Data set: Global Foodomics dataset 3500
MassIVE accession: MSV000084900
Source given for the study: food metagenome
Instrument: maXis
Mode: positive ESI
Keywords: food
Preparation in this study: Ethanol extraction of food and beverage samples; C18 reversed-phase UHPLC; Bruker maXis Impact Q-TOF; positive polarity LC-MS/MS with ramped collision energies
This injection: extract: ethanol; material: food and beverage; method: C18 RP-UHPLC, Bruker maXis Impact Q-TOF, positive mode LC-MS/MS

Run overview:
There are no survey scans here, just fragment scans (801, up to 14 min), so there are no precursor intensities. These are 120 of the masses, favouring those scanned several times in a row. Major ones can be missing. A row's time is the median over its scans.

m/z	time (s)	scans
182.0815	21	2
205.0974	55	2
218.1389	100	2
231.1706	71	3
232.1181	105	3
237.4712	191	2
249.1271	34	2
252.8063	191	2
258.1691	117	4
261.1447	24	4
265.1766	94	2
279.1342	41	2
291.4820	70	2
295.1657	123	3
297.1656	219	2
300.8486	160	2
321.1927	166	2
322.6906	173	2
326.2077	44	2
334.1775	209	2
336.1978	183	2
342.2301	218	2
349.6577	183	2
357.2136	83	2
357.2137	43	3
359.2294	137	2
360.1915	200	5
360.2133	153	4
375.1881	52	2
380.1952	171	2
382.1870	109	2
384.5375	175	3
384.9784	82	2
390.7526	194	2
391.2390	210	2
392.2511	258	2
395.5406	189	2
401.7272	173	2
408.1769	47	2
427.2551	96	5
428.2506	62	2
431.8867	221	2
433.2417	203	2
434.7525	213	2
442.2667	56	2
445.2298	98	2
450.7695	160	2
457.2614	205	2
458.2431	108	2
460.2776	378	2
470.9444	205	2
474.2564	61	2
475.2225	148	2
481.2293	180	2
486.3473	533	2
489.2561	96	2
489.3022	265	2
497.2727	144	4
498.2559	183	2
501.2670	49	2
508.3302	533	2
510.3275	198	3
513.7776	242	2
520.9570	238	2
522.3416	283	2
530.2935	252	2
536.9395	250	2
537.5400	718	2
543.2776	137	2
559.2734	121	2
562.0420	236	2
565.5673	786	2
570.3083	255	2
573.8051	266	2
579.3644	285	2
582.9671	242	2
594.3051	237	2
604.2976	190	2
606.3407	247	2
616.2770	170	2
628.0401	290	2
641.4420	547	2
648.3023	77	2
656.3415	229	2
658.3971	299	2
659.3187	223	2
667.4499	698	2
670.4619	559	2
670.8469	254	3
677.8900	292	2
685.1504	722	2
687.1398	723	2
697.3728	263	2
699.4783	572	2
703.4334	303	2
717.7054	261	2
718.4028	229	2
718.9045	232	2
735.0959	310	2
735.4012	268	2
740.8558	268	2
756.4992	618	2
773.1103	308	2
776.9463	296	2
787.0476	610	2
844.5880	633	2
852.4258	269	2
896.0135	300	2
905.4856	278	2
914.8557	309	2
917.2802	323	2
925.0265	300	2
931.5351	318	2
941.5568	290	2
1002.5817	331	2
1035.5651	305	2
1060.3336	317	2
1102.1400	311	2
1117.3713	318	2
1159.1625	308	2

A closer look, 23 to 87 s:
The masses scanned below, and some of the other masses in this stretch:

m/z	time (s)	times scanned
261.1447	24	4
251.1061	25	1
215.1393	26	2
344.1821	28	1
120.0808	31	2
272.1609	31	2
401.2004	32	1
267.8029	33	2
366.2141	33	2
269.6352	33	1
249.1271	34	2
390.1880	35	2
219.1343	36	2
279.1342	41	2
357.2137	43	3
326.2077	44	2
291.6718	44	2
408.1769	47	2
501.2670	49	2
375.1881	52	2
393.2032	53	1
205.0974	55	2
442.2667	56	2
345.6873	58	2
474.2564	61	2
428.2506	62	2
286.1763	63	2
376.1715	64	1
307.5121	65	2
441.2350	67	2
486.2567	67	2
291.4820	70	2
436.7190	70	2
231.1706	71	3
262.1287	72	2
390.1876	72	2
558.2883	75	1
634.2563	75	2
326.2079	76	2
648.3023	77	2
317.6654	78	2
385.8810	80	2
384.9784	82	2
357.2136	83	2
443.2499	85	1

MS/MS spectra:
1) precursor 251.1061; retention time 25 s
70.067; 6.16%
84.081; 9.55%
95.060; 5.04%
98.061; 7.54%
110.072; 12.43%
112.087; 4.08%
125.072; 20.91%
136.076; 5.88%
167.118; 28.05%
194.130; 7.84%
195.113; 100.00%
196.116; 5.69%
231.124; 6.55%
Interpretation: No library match. No formula scored well. Small ions: 95.060 C5H7N2+, 84.081 C5H10N+.

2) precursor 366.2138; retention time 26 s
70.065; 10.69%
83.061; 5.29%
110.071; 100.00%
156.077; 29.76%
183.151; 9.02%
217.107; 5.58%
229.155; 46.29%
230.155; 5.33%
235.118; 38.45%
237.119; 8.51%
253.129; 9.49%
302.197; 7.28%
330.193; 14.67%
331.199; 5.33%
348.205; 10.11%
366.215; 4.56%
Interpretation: Likely formula C17H27N5O4 ([M+H]+, ion C17H28N5O4+).
Ranked candidates for C17H27N5O4 [M+H]+:
- CC(C)CC(NC(=O)C1CCCN1C(=O)C(N)Cc1cnc[nH]1)C(=O)O, p=0.29
- CCC(C)C(NC(=O)C1CCCN1C(=O)C(N)Cc1cnc[nH]1)C(=O)O, p=0.21
- something else, p=0.50
Peak assignments:
- 366.215 C17H28N5O4+ precursor
- 330.193 C17H24N5O2+
- 302.197 C16H24N5O+
- 253.129 C11H17N4O3+
- 235.118 C11H15N4O2+
- 230.155 C15H20NO+
- 229.155 C11H21N2O3+
- 217.107 C11H13N4O+
- 156.077 C6H10N3O2+
- 110.071 C5H8N3+
- 83.061 C4H7N2+
- 70.065 C4H8N+

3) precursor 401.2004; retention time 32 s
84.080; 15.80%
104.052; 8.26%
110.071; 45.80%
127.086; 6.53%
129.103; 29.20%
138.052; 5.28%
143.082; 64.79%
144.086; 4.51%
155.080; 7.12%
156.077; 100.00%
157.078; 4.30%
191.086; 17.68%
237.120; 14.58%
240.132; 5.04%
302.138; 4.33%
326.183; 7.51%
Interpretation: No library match. No formula scored well. Small ions: 129.103 C6H13N2O+, 84.080 C5H10N+. Often a marker: 84.080 (lysine or pipecolate immonium); isomers are possible.

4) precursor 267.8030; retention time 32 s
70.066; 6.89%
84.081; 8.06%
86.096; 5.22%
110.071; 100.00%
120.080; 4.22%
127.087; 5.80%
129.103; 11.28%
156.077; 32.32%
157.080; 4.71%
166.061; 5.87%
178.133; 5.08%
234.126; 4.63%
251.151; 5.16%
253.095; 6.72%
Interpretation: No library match. No formula scored well.

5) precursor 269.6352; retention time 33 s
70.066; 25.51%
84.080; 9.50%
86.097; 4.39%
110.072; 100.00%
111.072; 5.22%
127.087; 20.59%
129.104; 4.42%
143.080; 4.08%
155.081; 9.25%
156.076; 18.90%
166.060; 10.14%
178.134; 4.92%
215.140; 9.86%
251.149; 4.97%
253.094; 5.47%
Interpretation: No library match. No formula scored well.

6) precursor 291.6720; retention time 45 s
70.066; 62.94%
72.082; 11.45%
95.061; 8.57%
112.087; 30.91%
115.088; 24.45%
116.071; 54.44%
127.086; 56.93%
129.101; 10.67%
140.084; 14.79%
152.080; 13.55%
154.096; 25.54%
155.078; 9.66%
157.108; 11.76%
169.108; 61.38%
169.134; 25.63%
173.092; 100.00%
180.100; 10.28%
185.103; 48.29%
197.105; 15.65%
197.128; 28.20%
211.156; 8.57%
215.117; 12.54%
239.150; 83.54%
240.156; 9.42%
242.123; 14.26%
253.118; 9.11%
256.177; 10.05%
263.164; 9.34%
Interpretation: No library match. No formula scored well. Small ions: 70.066 C4H8N+. Often a marker: 70.066 (proline immonium); isomers are possible.

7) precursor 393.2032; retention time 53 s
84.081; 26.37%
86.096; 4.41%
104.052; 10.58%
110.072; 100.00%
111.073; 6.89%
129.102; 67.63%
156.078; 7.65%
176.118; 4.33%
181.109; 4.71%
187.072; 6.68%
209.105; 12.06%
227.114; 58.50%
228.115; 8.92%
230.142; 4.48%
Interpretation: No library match. Ranked ion formulas (unconfirmed): C19H26N6NaO2+, score 0.35. Small ions: 129.102 C6H13N2O+, 84.081 C5H10N+. Often a marker: 84.081 (lysine or pipecolate immonium); isomers are possible.

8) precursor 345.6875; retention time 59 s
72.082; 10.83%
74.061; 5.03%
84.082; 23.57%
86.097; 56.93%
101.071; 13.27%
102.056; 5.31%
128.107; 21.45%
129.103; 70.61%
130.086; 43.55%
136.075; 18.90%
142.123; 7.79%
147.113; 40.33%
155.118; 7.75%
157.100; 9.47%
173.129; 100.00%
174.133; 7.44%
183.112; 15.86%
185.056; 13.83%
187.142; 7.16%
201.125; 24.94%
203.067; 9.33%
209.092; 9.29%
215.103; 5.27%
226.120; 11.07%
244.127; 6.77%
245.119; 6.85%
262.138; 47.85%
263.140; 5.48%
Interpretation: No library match. No formula scored well. Small ions: 142.123 C8H16NO+, 129.103 C6H13N2O+, 128.107 C7H14NO+, 101.071 C4H9N2O+, 86.097 C5H12N+, 74.061 C3H8NO+, 72.082 C4H10N+. Often a marker: 86.097 (leucine or isoleucine immonium); isomers are possible.

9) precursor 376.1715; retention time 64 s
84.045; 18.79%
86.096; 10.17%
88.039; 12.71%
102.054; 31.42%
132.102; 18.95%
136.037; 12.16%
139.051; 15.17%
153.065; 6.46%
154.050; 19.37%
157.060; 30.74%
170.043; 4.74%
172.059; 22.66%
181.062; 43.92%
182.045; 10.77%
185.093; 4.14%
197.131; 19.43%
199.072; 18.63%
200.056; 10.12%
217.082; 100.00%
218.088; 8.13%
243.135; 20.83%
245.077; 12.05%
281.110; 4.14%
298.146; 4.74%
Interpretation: Likely formula C15H25N3O8 ([M+H]+, ion C15H26N3O8+). Class: Polypeptides.
Ranked candidates for C15H25N3O8 [M+H]+:
- Asp-Glu-Leu, CC(C)CC(NC(=O)C(CCC(=O)O)NC(=O)C(N)CC(=O)O)C(=O)O, p=0.10
- Asp-Glu-Ile, CCC(C)C(NC(=O)C(CCC(=O)O)NC(=O)C(N)CC(=O)O)C(=O)O, p=0.07
- Glu-Asp-Ile, CCC(C)C(NC(=O)C(CC(=O)O)NC(=O)C(N)CCC(=O)O)C(=O)O, p=0.04
- something else, p=0.79
Peak assignments:
- 245.077 C9H13N2O6+
- 243.135 C11H19N2O4+
- 217.082 C8H13N2O5+
- 200.056 C8H10NO5+
- 199.072 C8H11N2O4+
- 185.093 C8H13N2O3+
- 182.045 C8H8NO4+
- 157.060 C6H9N2O3+
- 154.050 C7H8NO3+
- 153.065 C7H9N2O2+
- 139.051 C6H7N2O2+
- 132.102 C6H14NO2+
- 102.054 C4H8NO2+
- 88.039 C3H6NO2+
- 86.096 C5H12N+
- 84.045 C4H6NO+

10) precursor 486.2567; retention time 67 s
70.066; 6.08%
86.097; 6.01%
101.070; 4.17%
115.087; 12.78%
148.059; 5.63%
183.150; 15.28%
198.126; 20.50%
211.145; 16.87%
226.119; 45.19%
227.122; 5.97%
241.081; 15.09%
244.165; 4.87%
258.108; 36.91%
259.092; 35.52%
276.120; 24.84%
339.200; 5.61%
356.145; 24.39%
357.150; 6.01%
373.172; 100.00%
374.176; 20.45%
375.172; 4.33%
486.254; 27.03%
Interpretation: Likely formula C21H35N5O8 ([M+H]+, ion C21H36N5O8+). Class: Polypeptides.
Ranked candidates for C21H35N5O8 [M+H]+:
- CCC(C)C(N)C(=O)N1CCCC1C(=O)NC(CCC(N)=O)C(=O)NC(CCC(=O)O)C(=O)O (in silico), p=0.11
- CC(C)CC(N)C(=O)N1CCCC1C(=O)NC(CCC(N)=O)C(=O)NC(CCC(=O)O)C(=O)O (in silico), p=0.06
- something else, p=0.83
Peak assignments:
- 486.254 C21H36N5O8+ precursor
- 373.172 C15H25N4O7+
- 356.145 C15H22N3O7+
- 259.092 C10H15N2O6+
- 258.108 C10H16N3O5+
- 244.165 C11H22N3O3+
- 241.081 C10H13N2O5+
- 226.119 C10H16N3O3+
- 211.145 C11H19N2O2+
- 115.087 C5H11N2O+
- 101.070 C4H9N2O+
- 86.097 C5H12N+
- 70.066 C4H8N+

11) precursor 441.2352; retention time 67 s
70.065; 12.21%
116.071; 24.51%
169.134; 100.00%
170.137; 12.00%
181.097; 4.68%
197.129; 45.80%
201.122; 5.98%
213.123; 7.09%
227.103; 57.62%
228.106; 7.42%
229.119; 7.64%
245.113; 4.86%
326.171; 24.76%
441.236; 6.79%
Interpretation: Likely formula C20H32N4O7 ([M+H]+, ion C20H33N4O7+). Class: Polypeptides.
Ranked candidates for C20H32N4O7 [M+H]+:
- CC(C)C(NC(=O)C1CCCN1)C(=O)NC(CCC(=O)O)C(=O)N1CCCC1C(=O)O (in silico), p=0.22
- something else, p=0.78
Peak assignments:
- 441.236 C20H33N4O7+ precursor
- 326.171 C15H24N3O5+
- 245.113 C10H17N2O5+
- 229.119 C10H17N2O4+
- 227.103 C10H15N2O4+
- 213.123 C10H17N2O3+
- 197.129 C10H17N2O2+
- 181.097 C9H13N2O2+
- 169.134 C9H17N2O+
- 116.071 C5H10NO2+
- 70.065 C4H8N+

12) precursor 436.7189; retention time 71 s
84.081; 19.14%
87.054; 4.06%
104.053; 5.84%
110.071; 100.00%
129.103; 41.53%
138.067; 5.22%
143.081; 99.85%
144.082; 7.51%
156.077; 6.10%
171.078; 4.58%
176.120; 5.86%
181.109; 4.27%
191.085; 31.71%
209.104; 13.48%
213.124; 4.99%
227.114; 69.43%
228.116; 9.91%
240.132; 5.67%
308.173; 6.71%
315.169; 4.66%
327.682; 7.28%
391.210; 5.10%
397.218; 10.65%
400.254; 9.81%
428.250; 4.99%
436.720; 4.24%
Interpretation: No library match. No formula scored well. Small ions: 143.081 C6H11N2O2+, 129.103 C6H13N2O+, 84.081 C5H10N+. Often a marker: 84.081 (lysine or pipecolate immonium); isomers are possible.

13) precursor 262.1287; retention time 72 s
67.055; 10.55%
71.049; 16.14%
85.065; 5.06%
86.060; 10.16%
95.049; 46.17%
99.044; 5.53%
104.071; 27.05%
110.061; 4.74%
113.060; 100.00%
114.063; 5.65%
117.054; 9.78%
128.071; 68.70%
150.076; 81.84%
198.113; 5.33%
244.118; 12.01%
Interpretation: Likely formula C11H19NO6 ([M+H]+, ion C11H20NO6+).
Ranked candidates for C11H19NO6 [M+H]+:
- CC(=CC(=O)N(O)CCCC(O)C(=O)O)CCO (in silico), p=0.16
- something else, p=0.84
Peak assignments:
- 244.118 C11H18NO5+
- 198.113 C10H16NO3+
- 150.076 C5H12NO4+
- 128.071 C6H10NO2+
- 117.054 C5H9O3+
- 113.060 C6H9O2+
- 104.071 C4H10NO2+
- 99.044 C5H7O2+
- 95.049 C6H7O+
- 86.060 C4H8NO+
- 85.065 C5H9O+
- 71.049 C4H7O+
- 67.055 C5H7+

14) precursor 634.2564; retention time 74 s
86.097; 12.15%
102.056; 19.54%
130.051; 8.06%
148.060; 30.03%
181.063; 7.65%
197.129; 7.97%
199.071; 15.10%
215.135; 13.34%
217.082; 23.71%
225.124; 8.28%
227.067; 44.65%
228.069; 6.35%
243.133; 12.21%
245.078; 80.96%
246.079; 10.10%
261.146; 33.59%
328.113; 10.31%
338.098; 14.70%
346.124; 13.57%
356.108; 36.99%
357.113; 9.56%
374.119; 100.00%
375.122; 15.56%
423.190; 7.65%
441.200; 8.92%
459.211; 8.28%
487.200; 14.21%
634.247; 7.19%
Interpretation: Likely formula C25H39N5O14 ([M+H]+, ion C25H40N5O14+). Class: Polypeptides.
Peak assignments:
- 374.119 C14H20N3O9+
- 356.108 C14H18N3O8+
- 338.098 C14H16N3O7+
- 261.146 C11H21N2O5+
- 245.078 C9H13N2O6+
- 243.133 C11H19N2O4+
- 227.067 C9H11N2O5+
- 225.124 C11H17N2O3+
- 217.082 C8H13N2O5+
- 199.071 C8H11N2O4+
- 197.129 C10H17N2O2+
- 148.060 C5H10NO4+
- 86.097 C5H12N+

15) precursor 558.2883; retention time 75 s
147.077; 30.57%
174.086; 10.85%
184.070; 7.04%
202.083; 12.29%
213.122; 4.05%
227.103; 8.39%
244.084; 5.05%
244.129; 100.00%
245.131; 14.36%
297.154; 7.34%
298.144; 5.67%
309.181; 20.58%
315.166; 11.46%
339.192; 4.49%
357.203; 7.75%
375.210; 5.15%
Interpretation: Best ion formula, uncertain: C23H40N7O9+. The call may need more than this one scan.
Peak assignments:
- 375.210 C12H31N4O9+
- 357.203 C17H29N2O6+
- 339.192 C17H27N2O5+
- 309.181 C16H25N2O4+
- 298.144 C18H20NO3+
- 244.129 C10H18N3O4+
- 147.077 C5H11N2O3+

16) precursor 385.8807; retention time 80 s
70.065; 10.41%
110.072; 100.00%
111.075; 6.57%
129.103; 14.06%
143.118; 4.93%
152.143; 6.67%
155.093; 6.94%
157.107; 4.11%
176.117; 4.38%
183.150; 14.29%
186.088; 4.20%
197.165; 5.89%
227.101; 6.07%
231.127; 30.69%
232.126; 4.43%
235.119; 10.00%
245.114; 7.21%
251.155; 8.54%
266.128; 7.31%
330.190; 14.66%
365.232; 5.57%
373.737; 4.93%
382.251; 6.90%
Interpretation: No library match. No formula scored well. Small ions: 152.143 C10H18N+, 129.103 C6H13N2O+, 70.065 C4H8N+.

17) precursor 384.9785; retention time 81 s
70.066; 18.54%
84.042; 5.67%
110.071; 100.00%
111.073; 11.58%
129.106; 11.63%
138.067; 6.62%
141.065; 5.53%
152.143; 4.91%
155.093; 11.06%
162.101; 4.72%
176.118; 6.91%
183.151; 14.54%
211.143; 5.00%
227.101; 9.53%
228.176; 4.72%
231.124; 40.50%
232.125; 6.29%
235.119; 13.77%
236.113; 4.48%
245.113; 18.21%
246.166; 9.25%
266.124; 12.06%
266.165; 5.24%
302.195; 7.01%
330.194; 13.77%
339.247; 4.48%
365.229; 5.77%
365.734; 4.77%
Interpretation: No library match. No formula scored well. Small ions: 141.065 C6H9N2O2+, 110.071 C5H8N3+. Often a marker: 110.071 (histidine immonium); isomers are possible.

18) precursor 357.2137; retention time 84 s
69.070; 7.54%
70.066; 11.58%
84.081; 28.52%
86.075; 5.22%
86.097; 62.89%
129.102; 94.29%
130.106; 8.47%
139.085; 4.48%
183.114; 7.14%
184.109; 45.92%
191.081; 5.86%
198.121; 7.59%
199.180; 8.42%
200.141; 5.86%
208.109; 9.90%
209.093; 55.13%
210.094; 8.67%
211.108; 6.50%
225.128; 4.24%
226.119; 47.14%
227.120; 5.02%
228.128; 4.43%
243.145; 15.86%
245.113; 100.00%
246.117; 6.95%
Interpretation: Best ion formula, uncertain: C16H29N4O5+.
Peak assignments:
- 245.113 C10H17N2O5+
- 243.145 C10H19N4O3+
- 226.119 C10H16N3O3+
- 211.108 C10H15N2O3+
- 209.093 C10H13N2O3+
- 199.180 C11H23N2O+
- 191.081 C10H11N2O2+
- 184.109 C8H14N3O2+
- 183.114 C9H15N2O2+
- 129.102 C6H13N2O+
- 86.097 C5H12N+
- 84.081 C5H10N+
- 69.070 C5H9+

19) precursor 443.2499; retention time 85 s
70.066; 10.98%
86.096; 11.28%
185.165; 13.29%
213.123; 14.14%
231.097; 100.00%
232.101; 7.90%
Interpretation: Likely formula C20H34N4O7 ([M+H]+, ion C20H35N4O7+).
Ranked candidates for C20H34N4O7 [M+H]+:
- CCC(C)C(N)C(=O)NC(C(=O)N1CCCC1C(=O)NC(CC(=O)O)C(=O)O)C(C)C (in silico), p=0.07
- CC(C)CC(N)C(=O)NC(C(=O)N1CCCC1C(=O)NC(CC(=O)O)C(=O)O)C(C)C (in silico), p=0.06
- something else, p=0.87
Peak assignments:
- 231.097 C9H15N2O5+
- 213.123 C10H17N2O3+
- 185.165 C10H21N2O+
- 86.096 C5H12N+
- 70.066 C4H8N+

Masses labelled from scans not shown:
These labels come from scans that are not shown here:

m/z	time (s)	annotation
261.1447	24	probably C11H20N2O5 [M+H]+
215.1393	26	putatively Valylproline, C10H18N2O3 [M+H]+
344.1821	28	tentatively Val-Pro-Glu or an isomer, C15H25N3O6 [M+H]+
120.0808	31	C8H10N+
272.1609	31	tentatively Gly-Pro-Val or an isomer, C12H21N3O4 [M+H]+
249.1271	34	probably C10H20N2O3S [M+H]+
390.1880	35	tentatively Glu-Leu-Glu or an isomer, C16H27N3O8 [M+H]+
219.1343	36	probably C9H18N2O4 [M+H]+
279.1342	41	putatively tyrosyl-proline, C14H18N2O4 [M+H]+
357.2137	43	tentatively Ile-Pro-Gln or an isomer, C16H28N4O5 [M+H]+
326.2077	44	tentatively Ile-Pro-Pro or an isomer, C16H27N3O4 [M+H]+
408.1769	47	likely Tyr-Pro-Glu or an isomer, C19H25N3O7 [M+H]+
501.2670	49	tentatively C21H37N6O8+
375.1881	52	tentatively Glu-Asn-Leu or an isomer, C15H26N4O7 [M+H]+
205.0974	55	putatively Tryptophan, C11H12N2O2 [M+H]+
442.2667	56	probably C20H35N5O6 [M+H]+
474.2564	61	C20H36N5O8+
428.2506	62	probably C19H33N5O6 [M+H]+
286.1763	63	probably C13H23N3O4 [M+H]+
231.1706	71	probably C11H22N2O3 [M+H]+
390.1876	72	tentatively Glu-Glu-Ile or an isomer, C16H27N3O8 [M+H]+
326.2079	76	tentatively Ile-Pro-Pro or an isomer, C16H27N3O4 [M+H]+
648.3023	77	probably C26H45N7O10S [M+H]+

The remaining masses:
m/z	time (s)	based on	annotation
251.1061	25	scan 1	unassigned
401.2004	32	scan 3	unassigned
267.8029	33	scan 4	unassigned
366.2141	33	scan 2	probably C17H27N5O4 [M+H]+
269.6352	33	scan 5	unassigned
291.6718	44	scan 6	unassigned
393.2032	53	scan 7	unassigned
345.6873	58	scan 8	unassigned
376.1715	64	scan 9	probably C15H25N3O8 [M+H]+
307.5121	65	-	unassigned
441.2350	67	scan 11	probably C20H32N4O7 [M+H]+
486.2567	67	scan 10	probably C21H35N5O8 [M+H]+
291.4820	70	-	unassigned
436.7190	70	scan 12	unassigned
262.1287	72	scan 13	probably C11H19NO6 [M+H]+
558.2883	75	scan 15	tentatively C23H40N7O9+
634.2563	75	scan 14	probably C25H39N5O14 [M+H]+
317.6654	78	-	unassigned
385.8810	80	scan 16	unassigned
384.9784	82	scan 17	unassigned
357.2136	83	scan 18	tentatively C16H29N4O5+
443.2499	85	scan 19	probably C20H34N4O7 [M+H]+